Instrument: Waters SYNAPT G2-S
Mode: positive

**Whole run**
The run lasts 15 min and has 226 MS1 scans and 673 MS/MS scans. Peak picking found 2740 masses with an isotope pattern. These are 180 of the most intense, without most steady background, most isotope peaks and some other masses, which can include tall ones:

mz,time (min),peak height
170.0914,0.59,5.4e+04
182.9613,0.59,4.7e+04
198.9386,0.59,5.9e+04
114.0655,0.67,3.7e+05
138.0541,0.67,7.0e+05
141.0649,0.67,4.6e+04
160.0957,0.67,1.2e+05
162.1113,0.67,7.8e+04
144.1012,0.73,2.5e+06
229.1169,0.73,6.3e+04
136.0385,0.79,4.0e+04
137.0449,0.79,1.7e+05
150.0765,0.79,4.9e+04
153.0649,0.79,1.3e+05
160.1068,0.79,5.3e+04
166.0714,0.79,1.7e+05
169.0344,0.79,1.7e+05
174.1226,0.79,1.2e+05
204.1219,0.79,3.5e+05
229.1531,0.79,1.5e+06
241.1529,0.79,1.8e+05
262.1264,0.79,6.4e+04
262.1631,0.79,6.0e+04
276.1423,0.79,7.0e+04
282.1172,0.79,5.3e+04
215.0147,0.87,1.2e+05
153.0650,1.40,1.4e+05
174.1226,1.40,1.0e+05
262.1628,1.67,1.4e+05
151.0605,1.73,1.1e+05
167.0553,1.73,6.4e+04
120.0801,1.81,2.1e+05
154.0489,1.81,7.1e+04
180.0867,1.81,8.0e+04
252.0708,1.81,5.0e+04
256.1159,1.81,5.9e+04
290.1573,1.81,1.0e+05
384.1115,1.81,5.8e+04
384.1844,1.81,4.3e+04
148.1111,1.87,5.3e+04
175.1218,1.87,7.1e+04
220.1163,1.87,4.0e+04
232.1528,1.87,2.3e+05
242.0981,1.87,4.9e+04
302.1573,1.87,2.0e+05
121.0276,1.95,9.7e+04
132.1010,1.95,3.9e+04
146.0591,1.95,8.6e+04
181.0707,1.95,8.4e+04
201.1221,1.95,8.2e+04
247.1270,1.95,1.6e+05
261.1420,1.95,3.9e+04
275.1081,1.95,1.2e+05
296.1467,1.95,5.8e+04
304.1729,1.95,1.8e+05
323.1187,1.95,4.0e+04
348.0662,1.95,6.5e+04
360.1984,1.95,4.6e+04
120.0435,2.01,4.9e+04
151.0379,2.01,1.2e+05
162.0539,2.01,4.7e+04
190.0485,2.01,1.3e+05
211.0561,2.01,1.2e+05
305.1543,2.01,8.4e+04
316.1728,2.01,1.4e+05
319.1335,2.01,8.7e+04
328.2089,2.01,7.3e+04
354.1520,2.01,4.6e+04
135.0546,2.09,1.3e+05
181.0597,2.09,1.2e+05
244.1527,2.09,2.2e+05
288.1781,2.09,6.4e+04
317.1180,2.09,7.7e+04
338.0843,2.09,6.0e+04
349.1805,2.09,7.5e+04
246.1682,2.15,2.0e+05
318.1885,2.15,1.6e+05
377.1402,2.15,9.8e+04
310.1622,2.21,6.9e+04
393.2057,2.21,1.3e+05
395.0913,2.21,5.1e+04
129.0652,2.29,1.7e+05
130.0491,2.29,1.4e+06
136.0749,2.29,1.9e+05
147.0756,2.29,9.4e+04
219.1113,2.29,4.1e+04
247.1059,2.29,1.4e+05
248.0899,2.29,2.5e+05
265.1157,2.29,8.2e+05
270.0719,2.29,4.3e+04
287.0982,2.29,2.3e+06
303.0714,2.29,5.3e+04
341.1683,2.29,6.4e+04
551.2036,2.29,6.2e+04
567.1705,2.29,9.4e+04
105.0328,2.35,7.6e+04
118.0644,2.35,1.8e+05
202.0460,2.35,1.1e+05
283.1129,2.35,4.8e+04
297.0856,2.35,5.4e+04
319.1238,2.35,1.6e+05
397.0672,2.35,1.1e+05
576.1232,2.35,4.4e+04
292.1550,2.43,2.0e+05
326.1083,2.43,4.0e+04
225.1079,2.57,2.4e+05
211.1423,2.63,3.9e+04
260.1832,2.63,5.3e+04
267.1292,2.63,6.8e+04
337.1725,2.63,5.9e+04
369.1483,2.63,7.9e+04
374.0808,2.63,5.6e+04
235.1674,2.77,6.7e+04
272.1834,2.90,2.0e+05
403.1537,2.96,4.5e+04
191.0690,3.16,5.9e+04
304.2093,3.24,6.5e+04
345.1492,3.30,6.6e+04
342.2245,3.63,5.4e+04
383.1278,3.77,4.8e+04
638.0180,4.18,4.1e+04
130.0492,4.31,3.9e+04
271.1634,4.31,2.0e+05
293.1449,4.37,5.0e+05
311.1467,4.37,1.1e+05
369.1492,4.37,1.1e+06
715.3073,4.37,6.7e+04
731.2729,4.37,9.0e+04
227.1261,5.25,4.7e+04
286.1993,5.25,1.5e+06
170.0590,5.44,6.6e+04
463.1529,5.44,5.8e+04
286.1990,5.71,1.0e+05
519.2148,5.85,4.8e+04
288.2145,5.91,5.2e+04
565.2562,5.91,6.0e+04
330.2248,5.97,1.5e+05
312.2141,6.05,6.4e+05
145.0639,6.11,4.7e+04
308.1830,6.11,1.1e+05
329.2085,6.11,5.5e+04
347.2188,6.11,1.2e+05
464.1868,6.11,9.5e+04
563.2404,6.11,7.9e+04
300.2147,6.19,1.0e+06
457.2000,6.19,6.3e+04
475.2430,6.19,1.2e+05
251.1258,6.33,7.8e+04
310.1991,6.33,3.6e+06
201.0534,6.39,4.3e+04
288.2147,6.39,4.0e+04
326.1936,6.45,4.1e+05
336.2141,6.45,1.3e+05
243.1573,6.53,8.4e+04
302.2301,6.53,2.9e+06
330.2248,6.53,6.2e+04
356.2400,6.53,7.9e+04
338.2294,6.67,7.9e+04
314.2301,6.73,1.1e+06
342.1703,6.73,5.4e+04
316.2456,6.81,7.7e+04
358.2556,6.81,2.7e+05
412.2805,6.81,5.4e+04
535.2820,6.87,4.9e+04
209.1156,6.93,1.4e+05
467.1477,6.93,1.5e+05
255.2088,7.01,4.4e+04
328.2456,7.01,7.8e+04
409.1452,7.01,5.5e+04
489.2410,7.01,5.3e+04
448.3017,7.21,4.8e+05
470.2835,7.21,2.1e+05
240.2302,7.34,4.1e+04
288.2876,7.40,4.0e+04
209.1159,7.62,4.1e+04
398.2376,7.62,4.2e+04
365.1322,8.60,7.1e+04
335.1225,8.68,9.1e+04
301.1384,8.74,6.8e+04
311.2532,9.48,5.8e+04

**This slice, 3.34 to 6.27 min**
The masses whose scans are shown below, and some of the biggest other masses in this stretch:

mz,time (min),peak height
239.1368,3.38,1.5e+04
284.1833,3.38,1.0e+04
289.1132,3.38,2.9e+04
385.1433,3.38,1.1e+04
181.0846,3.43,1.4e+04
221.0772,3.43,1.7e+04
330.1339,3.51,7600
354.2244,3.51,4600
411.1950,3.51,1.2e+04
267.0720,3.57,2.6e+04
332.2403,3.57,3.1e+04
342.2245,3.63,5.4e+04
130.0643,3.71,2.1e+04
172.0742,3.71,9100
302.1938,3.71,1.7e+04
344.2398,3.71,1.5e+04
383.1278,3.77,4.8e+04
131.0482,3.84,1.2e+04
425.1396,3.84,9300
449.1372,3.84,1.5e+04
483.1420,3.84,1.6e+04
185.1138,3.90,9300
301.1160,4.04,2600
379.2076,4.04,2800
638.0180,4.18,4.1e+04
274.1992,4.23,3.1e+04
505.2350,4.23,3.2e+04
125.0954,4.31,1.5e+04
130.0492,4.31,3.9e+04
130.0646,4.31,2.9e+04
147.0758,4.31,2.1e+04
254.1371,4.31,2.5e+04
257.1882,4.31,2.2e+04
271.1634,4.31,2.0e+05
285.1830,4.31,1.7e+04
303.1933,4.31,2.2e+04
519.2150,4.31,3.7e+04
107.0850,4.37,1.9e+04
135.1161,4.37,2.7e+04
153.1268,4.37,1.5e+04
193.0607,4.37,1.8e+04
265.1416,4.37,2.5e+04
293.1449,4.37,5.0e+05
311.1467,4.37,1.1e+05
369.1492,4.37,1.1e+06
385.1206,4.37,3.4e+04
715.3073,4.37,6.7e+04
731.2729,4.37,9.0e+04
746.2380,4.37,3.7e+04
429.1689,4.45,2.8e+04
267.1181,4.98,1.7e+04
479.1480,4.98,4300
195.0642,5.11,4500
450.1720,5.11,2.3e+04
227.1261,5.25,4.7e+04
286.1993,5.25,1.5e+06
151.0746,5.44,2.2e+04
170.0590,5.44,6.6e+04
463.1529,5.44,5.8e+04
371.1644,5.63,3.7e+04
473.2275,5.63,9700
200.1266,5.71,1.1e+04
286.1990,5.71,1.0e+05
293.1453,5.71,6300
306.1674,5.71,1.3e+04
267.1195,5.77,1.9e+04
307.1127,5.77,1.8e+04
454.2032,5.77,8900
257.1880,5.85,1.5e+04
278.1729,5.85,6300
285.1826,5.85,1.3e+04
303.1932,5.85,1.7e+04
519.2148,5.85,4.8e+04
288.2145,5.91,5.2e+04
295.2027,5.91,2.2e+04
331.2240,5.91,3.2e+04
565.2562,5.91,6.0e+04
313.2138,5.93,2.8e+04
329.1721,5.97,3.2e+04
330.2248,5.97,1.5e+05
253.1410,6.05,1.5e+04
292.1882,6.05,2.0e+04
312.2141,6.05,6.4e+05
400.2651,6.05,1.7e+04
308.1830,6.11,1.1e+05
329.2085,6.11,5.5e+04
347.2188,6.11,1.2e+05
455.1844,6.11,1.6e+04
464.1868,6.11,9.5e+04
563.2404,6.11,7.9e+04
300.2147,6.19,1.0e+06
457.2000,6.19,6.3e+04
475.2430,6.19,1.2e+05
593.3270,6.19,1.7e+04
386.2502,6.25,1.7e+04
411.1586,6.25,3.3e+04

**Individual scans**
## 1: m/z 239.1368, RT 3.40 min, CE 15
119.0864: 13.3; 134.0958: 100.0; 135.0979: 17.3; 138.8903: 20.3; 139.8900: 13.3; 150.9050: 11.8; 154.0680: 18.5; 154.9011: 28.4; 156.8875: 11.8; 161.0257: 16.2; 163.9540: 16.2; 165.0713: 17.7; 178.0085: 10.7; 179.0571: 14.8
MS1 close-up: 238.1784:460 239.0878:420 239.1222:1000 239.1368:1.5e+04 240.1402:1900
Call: Composition C12H19N2O3+; not identified further. A better scan would help confirm this. Much of the strong signal is not assigned to this ion.

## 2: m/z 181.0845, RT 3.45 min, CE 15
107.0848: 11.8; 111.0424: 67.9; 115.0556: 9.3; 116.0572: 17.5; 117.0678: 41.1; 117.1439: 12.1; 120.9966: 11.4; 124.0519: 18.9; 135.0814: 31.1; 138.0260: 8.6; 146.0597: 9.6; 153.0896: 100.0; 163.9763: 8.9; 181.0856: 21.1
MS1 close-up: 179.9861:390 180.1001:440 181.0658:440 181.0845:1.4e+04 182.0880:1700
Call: Composition C10H13O3+; not identified further. A better scan would help confirm this.

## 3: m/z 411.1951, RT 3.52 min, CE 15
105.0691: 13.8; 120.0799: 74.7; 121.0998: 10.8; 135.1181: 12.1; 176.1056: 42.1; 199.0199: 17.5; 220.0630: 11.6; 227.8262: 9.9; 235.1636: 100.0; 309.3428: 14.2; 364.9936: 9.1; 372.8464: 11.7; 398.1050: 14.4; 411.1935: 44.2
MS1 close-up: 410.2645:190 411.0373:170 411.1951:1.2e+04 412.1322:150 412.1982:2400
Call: Neutral losses: C6H8O6 to 235.1636. Small ions: 135.1181 C10H15+. Tentative formulas, best first: C20H31N2O5S+ 0.11.

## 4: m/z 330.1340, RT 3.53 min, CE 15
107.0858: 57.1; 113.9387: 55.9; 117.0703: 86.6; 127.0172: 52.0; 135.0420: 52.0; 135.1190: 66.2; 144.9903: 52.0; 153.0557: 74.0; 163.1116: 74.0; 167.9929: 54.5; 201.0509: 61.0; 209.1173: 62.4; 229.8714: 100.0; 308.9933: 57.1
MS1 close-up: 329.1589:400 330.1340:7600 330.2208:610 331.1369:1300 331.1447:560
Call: Composition C15H24NO5S+; not identified further. A better scan would help confirm this. Much of the strong signal is not assigned to this ion.

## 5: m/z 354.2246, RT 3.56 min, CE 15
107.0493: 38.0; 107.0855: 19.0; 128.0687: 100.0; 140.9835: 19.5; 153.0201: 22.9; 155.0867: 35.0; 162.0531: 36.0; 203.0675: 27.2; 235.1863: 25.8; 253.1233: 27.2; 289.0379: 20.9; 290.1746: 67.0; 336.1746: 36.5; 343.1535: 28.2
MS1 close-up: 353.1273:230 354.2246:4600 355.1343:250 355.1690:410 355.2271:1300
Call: Small ions: 155.0867 C12H11+, 107.0855 C8H11+.

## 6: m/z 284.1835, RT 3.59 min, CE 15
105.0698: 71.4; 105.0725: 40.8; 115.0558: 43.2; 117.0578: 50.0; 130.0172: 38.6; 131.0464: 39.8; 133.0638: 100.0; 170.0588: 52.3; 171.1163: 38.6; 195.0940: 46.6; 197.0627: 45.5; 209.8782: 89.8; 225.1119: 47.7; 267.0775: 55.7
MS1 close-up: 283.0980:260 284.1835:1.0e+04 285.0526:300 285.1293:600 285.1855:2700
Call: Ion formula probably C15H26NO4+. A better scan would help confirm this. Much of the strong signal is not assigned to this ion.

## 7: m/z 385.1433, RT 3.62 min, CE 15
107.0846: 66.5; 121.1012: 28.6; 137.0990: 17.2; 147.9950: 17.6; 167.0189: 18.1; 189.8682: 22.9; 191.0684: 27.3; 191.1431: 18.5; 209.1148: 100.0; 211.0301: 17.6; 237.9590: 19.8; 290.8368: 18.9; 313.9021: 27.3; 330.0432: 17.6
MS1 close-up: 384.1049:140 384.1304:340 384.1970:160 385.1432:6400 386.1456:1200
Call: Composition C16H26NaO9+; not identified further. A better scan would help confirm this. Much of the strong signal is not assigned to this ion.

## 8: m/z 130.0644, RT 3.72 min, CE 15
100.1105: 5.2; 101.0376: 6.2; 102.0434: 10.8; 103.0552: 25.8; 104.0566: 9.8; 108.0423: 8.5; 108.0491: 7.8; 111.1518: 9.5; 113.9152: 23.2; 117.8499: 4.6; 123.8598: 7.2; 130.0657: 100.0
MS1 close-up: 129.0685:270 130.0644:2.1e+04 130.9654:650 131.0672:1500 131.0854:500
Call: Composition C9H8N+; not identified further. A better scan would help confirm this.

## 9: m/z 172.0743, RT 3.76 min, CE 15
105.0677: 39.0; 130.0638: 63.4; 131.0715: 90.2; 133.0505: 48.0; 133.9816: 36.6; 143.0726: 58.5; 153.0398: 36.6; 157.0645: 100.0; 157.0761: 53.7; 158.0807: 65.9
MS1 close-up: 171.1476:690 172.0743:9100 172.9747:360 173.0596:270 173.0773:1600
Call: Ion formula probably C11H10NO+. A better scan would help confirm this.

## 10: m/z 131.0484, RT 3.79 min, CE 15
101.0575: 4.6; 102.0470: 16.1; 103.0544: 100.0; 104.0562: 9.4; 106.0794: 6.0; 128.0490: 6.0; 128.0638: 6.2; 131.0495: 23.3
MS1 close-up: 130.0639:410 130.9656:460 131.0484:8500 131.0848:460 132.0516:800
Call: Composition C9H7O+; not identified further. A better scan would help confirm this. (p = 0.98).
Peak assignments:
131.0495 precursor
103.0544 C8H7+ loss of CO

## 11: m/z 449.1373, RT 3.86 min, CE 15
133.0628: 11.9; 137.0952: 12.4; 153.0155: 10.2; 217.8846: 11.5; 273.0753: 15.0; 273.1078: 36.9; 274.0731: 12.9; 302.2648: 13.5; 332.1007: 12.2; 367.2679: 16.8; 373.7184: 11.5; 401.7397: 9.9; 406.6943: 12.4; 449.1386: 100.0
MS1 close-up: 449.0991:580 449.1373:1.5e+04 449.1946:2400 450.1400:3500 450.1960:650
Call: Ion formula probably C20H26NaO10+. A better scan would help confirm this.

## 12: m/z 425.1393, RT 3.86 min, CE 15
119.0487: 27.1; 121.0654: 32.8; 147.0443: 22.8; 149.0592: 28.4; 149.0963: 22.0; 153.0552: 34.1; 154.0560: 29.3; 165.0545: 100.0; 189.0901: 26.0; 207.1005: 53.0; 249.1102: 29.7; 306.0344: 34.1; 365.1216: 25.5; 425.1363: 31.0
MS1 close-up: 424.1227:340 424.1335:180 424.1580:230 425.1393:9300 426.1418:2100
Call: Neutral losses: C6H8O6 to 249.1102.

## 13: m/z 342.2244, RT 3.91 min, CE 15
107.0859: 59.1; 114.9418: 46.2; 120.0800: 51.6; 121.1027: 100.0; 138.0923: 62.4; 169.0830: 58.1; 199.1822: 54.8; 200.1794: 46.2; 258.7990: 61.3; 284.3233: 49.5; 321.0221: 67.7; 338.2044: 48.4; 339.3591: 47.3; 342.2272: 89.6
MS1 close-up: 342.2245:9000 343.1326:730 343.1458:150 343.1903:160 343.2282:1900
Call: Ion formula probably C18H32NO5+. A better scan would help confirm this. Much of the strong signal is not assigned to this ion.

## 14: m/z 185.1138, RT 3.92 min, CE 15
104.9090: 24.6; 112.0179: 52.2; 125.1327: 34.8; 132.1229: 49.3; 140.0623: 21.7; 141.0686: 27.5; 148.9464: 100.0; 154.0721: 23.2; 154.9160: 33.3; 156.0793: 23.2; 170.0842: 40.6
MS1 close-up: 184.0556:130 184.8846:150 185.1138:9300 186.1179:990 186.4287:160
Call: Neutral losses: CH5N to 154.0721.

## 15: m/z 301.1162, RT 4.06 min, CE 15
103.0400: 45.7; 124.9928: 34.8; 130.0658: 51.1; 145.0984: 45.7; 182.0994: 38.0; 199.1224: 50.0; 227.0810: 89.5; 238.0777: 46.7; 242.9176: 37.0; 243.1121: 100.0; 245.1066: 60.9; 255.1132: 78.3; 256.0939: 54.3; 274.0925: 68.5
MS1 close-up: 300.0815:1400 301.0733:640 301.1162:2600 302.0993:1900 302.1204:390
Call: Ion formula probably C16H17N2O4+. A better scan would help confirm this.

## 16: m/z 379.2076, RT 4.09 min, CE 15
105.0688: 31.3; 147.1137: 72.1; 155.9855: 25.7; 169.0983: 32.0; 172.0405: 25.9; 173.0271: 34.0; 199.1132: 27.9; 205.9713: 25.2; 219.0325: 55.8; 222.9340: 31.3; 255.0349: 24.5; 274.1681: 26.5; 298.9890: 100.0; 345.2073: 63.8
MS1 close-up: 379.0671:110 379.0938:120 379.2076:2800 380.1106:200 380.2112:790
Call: Ion formula probably C21H31O6+. A better scan would help confirm this. Much of the strong signal is not assigned to this ion.

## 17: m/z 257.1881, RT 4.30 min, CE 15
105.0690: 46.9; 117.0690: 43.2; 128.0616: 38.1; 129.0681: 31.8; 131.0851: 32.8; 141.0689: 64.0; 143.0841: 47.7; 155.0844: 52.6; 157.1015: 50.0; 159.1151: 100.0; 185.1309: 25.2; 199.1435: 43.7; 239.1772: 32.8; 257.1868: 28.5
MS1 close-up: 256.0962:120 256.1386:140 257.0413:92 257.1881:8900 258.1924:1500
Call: Ion formula probably C18H25O+. A better scan would help confirm this.

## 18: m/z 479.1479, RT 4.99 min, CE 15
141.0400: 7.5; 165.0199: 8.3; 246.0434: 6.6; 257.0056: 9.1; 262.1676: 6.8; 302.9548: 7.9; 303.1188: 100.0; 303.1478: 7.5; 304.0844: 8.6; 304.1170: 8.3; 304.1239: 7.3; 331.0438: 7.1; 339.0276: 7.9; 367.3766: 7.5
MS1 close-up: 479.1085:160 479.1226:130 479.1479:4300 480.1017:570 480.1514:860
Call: Neutral losses: C6H8O6 to 303.1188. Tentative formulas, best first: C22H27N2O8S+ 0.10.

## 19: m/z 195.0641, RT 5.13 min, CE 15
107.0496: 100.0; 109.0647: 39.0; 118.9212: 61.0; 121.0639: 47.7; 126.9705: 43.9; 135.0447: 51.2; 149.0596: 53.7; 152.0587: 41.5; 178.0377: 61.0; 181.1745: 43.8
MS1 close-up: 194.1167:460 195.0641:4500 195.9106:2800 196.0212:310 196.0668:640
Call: Ion formula probably C10H11O4+. (p = 0.68).
Peak assignments:
149.0596 C9H9O2+ loss of CH2O2
135.0447 C8H7O2+ loss of C2H4O2
121.0639 C8H9O+ loss of C2H2O3
109.0647 C7H9O+ loss of C3H2O3
107.0496 C7H7O+ loss of C3H4O3

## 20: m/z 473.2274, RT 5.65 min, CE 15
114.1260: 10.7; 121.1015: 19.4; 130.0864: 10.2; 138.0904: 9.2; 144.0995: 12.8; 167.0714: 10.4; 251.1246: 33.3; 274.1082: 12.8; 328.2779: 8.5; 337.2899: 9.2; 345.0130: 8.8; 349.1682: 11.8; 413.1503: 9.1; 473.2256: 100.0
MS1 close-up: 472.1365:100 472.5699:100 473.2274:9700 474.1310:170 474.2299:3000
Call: Small ions: 121.1015 C9H13+.

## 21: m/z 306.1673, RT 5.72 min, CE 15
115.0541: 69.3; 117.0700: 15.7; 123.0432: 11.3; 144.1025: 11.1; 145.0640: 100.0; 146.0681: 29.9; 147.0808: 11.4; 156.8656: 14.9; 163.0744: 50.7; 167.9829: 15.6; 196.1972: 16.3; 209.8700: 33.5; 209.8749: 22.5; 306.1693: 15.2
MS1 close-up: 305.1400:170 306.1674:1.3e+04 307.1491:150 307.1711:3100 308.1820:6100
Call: Ion formula probably C17H24NO4+. A better scan would help confirm this. (p = 0.81).
Peak assignments:
306.1693 precursor
163.0744 C10H11O2+
147.0808 C10H11O+
145.0640 C10H9O+
144.1025 C7H14NO2+
123.0432 C7H7O2+
117.0700 C9H9+
115.0541 C9H7+

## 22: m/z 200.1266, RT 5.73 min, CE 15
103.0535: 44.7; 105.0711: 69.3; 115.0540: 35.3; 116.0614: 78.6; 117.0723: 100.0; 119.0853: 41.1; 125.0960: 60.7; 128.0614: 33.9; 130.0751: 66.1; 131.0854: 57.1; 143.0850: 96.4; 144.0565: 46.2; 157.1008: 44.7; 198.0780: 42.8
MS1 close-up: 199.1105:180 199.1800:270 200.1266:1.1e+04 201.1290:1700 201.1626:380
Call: Ion formula probably C10H18NO3+. A better scan would help confirm this. Much of the strong signal is not assigned to this ion.

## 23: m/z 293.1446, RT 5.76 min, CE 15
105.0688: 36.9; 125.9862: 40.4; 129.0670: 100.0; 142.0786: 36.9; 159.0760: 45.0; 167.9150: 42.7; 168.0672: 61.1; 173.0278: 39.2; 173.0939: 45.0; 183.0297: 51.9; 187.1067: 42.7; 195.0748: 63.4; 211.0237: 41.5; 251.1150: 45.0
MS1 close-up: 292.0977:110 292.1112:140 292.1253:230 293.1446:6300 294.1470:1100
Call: Ion formula probably C13H22N2NaO4+. A better scan would help confirm this. (p = 0.89).
Peak assignments:
195.0748 C7H12N2NaO3+ loss of C6H10O
173.0939 C10H14NaO+
168.0672 C8H10NO3+
159.0760 C6H11N2O3+

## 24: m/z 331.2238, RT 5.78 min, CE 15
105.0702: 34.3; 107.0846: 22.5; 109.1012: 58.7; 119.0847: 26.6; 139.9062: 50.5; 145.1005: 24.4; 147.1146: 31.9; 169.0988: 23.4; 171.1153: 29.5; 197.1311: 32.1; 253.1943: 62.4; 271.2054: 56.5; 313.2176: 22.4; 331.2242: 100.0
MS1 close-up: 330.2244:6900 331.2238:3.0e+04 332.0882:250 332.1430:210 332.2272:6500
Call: Ion formula probably C21H31O3+. (p = 0.86).
Peak assignments:
331.2242 precursor
313.2176 C21H29O2+ loss of H2O
271.2054 C19H27O+ loss of C2H4O2
253.1943 C19H25+ loss of C2H6O3
197.1311 C15H17+
145.1005 C11H13+
119.0847 C9H11+
109.1012 C8H13+
107.0846 C8H11+
105.0702 C8H9+

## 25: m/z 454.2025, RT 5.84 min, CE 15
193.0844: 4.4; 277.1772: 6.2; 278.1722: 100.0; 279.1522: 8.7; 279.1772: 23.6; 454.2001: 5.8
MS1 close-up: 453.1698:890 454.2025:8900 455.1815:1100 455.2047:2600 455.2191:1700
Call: Composition C22H32NO9+; not identified further. A better scan would help confirm this. (p = 0.92)

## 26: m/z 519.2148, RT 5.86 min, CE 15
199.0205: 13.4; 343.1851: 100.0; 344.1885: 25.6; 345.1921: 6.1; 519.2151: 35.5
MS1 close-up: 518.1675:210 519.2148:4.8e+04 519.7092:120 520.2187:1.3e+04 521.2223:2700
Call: Neutral losses: C6H8O6 to 343.1851. Tentative formulas, best first: C26H35N2O7S+ 0.08.

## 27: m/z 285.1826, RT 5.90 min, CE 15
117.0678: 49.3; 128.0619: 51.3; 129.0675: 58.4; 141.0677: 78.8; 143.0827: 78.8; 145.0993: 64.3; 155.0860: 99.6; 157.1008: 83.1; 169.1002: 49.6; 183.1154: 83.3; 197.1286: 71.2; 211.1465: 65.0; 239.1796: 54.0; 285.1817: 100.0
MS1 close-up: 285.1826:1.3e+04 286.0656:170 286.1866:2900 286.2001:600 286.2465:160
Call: Unassigned.

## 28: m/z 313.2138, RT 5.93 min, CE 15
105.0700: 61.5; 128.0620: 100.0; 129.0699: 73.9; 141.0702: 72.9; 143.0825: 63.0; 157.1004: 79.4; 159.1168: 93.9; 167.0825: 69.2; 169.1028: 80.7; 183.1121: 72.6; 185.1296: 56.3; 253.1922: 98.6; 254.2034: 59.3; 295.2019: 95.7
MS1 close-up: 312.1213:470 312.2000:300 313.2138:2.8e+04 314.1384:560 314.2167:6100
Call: Ion formula probably C21H29O2+. A better scan would help confirm this. (p = 0.84).
Candidates for C21H28O2 [M+H]+, with the chance of each:
dydrogesterone, CC(=O)C1CCC2C3C=CC4=CC(=O)CCC4(C)C3CCC12C 0.19
not listed 0.81
Peak assignments:
169.1028 C13H13+
159.1168 C12H15+
157.1004 C12H13+
141.0702 C11H9+
129.0699 C10H9+
105.0700 C8H9+

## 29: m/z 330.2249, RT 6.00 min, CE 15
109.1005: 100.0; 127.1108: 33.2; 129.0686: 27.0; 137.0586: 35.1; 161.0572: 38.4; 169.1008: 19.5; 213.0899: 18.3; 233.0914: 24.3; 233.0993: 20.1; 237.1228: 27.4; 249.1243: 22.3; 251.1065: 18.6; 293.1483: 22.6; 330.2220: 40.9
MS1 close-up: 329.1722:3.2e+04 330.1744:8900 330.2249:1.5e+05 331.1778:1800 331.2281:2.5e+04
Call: Composition C17H32NO5+; not identified further. A better scan would help confirm this.

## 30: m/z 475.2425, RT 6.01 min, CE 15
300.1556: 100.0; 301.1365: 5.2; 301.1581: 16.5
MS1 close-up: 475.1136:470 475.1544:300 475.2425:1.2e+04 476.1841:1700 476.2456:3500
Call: Tentative formulas, best first: C23H36N2NaO7+ 0.09.

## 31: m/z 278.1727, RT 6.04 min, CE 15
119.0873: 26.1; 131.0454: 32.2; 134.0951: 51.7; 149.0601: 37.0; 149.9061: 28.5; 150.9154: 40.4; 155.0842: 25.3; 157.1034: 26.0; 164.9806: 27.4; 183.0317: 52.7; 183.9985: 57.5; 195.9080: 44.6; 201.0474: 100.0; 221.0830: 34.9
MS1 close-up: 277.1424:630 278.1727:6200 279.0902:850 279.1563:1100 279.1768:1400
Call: Composition C16H24NO3+; not identified further. A better scan would help confirm this. Much of the strong signal is not assigned to this ion.

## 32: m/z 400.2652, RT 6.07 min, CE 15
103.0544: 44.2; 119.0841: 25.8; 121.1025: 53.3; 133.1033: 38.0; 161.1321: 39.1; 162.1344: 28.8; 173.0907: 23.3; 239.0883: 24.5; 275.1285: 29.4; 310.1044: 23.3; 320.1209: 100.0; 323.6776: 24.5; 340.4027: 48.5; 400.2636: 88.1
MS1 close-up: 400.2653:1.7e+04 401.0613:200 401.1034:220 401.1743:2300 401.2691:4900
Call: Small ions: 121.1025 C9H13+, 103.0544 C8H7+.

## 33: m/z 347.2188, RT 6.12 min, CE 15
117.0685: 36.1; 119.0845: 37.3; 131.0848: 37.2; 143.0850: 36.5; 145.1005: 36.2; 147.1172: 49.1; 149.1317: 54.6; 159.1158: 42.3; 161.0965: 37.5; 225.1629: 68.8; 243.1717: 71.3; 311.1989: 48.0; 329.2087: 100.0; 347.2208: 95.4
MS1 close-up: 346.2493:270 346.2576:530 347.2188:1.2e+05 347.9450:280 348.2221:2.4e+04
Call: Composition C21H31O4+; not identified further. A better scan would help confirm this. (p = 0.98).
Candidates, with the chance of each:
CC12CCCC=C1CCC1C2C(=O)CC2(C)C1CCC2(O)C(=O)CO as [M+H]+ 0.15
Tetrahydrocortisone, CC12CCC(O)CC1CCC1C2C(=O)CC2(C)C1CCC2(O)C(=O)CO as [M+H-H2O]+ 0.14
CC1CCC(O)(C(=O)CO)CCC=C2C1CCC1=CC(=O)CCC12C as [M+H]+ 0.04
not listed 0.67
Peak assignments:
347.2208 precursor
329.2087 C21H29O3+ loss of H2O
311.1989 C21H27O2+ loss of 2 H2O
225.1629 C17H21+
161.0965 C11H13O+
159.1158 C12H15+
149.1317 C11H17+
147.1172 C11H15+
145.1005 C11H13+
143.0850 C11H11+
131.0848 C10H11+
119.0845 C9H11+

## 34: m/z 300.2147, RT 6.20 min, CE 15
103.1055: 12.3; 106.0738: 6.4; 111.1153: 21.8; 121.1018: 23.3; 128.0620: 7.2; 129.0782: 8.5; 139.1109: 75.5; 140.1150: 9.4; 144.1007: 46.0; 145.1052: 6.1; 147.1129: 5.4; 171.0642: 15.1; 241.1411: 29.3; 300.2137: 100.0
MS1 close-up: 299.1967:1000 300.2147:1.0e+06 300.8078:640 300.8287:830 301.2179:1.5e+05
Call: Neutral losses: C3H9N to 241.1411.

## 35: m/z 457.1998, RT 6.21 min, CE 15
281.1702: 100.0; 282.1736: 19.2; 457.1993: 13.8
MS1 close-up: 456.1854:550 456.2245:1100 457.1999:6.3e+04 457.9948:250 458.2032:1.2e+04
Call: Likely metal adduct ion. (p = 0.64)

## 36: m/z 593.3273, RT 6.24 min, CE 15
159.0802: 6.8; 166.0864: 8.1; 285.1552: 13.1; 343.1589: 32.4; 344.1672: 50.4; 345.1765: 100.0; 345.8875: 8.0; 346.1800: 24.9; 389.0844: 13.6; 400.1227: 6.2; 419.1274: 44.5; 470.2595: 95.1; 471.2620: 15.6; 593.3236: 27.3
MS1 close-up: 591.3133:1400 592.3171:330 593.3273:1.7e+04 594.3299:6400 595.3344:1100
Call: Ion C33H45N4O6+, likely [M+H]+ of C33H44N4O6; structure open. A better scan would help confirm this. (p = 0.81).
Candidates for C33H44N4O6 [M+H]+, with the chance of each:
CCC1=C(C)C(=O)NC1CC1=NC(=Cc2[nH]c(CC3NC(=O)C(CC)C3C)c(C)c2CCC(=O)O)C(CCC(=O)O)=C1C (in silico) 0.10
CCC=C(C)C(Cc1[nH]c(C=C2N=C(CC3NC(=O)C(C)=C3CC)C(C)=C2CCC(=O)O)c(CCC(=O)O)c1C)NC=O 0.03
not listed 0.87
Peak assignments:
345.1765 C14H25N4O6+
344.1672 C23H22NO2+
343.1589 C14H23N4O6+
285.1552 C12H21N4O4+
166.0864 C9H12NO2+
159.0802 C11H11O+

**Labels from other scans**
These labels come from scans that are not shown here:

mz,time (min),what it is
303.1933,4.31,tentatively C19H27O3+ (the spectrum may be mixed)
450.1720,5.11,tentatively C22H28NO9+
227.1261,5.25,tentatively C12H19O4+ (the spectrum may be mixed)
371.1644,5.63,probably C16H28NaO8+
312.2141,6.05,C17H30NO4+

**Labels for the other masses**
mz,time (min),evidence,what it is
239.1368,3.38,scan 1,probably C12H19N2O3+ (the spectrum may be mixed)
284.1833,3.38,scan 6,tentatively C15H26NO4+ (the spectrum may be mixed)
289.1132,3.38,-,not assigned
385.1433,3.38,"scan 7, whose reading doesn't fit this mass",not assigned
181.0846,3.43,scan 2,probably C10H13O3+
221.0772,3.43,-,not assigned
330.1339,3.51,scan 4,probably C15H24NO5S+ (the spectrum may be mixed)
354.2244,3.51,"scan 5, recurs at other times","not assigned (perhaps background, or a peak's tail)"
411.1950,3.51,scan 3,not assigned
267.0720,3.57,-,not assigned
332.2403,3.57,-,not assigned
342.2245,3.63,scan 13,tentatively C18H32NO5+ (the spectrum may be mixed)
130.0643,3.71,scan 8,probably C9H8N+
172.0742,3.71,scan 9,tentatively C11H10NO+
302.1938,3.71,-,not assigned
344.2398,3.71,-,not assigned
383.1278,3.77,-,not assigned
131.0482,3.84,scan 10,probably C9H7O+
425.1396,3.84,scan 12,not assigned
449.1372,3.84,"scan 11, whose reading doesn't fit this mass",not assigned
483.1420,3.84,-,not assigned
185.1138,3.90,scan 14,not assigned
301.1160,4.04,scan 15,tentatively C16H17N2O4+
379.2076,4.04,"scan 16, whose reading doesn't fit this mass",not assigned
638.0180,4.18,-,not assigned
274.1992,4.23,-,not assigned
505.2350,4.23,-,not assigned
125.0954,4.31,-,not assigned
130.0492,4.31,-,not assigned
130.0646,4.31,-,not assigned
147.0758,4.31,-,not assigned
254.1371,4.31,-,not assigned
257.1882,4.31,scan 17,tentatively C18H25O+
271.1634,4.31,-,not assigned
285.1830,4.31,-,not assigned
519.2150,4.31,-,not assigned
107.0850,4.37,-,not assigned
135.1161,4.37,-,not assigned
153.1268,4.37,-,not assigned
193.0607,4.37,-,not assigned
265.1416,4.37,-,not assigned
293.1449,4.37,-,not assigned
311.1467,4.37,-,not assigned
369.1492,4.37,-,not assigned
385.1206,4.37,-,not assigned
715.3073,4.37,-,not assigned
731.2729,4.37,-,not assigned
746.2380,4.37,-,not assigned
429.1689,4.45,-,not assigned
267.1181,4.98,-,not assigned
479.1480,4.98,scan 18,not assigned
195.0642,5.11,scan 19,tentatively C10H11O4+
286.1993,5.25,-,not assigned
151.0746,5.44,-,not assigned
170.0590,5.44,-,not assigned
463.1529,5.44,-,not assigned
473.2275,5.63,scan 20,not assigned
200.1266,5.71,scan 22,tentatively C10H18NO3+ (the spectrum may be mixed)
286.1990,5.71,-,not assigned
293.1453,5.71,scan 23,tentatively C13H22N2NaO4+
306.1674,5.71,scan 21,tentatively C17H24NO4+
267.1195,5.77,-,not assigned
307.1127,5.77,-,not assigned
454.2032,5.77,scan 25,probably C22H32NO9+
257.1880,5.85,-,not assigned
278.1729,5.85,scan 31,probably C16H24NO3+ (the spectrum may be mixed)
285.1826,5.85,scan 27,not assigned
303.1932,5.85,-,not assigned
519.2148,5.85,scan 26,not assigned
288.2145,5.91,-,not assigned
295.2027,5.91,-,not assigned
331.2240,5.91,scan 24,tentatively C21H31O3+
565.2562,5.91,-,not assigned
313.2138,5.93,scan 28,tentatively C21H29O2+
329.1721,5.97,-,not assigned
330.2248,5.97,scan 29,probably C17H32NO5+
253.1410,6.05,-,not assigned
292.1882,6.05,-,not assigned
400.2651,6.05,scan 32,not assigned
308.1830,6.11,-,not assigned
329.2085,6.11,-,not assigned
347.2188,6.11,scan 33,probably C21H31O4+
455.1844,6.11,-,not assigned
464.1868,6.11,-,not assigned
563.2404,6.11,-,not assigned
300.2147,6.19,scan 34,not assigned
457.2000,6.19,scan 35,probably a metal adduct ion
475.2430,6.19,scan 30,not assigned
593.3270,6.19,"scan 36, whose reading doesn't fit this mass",not assigned
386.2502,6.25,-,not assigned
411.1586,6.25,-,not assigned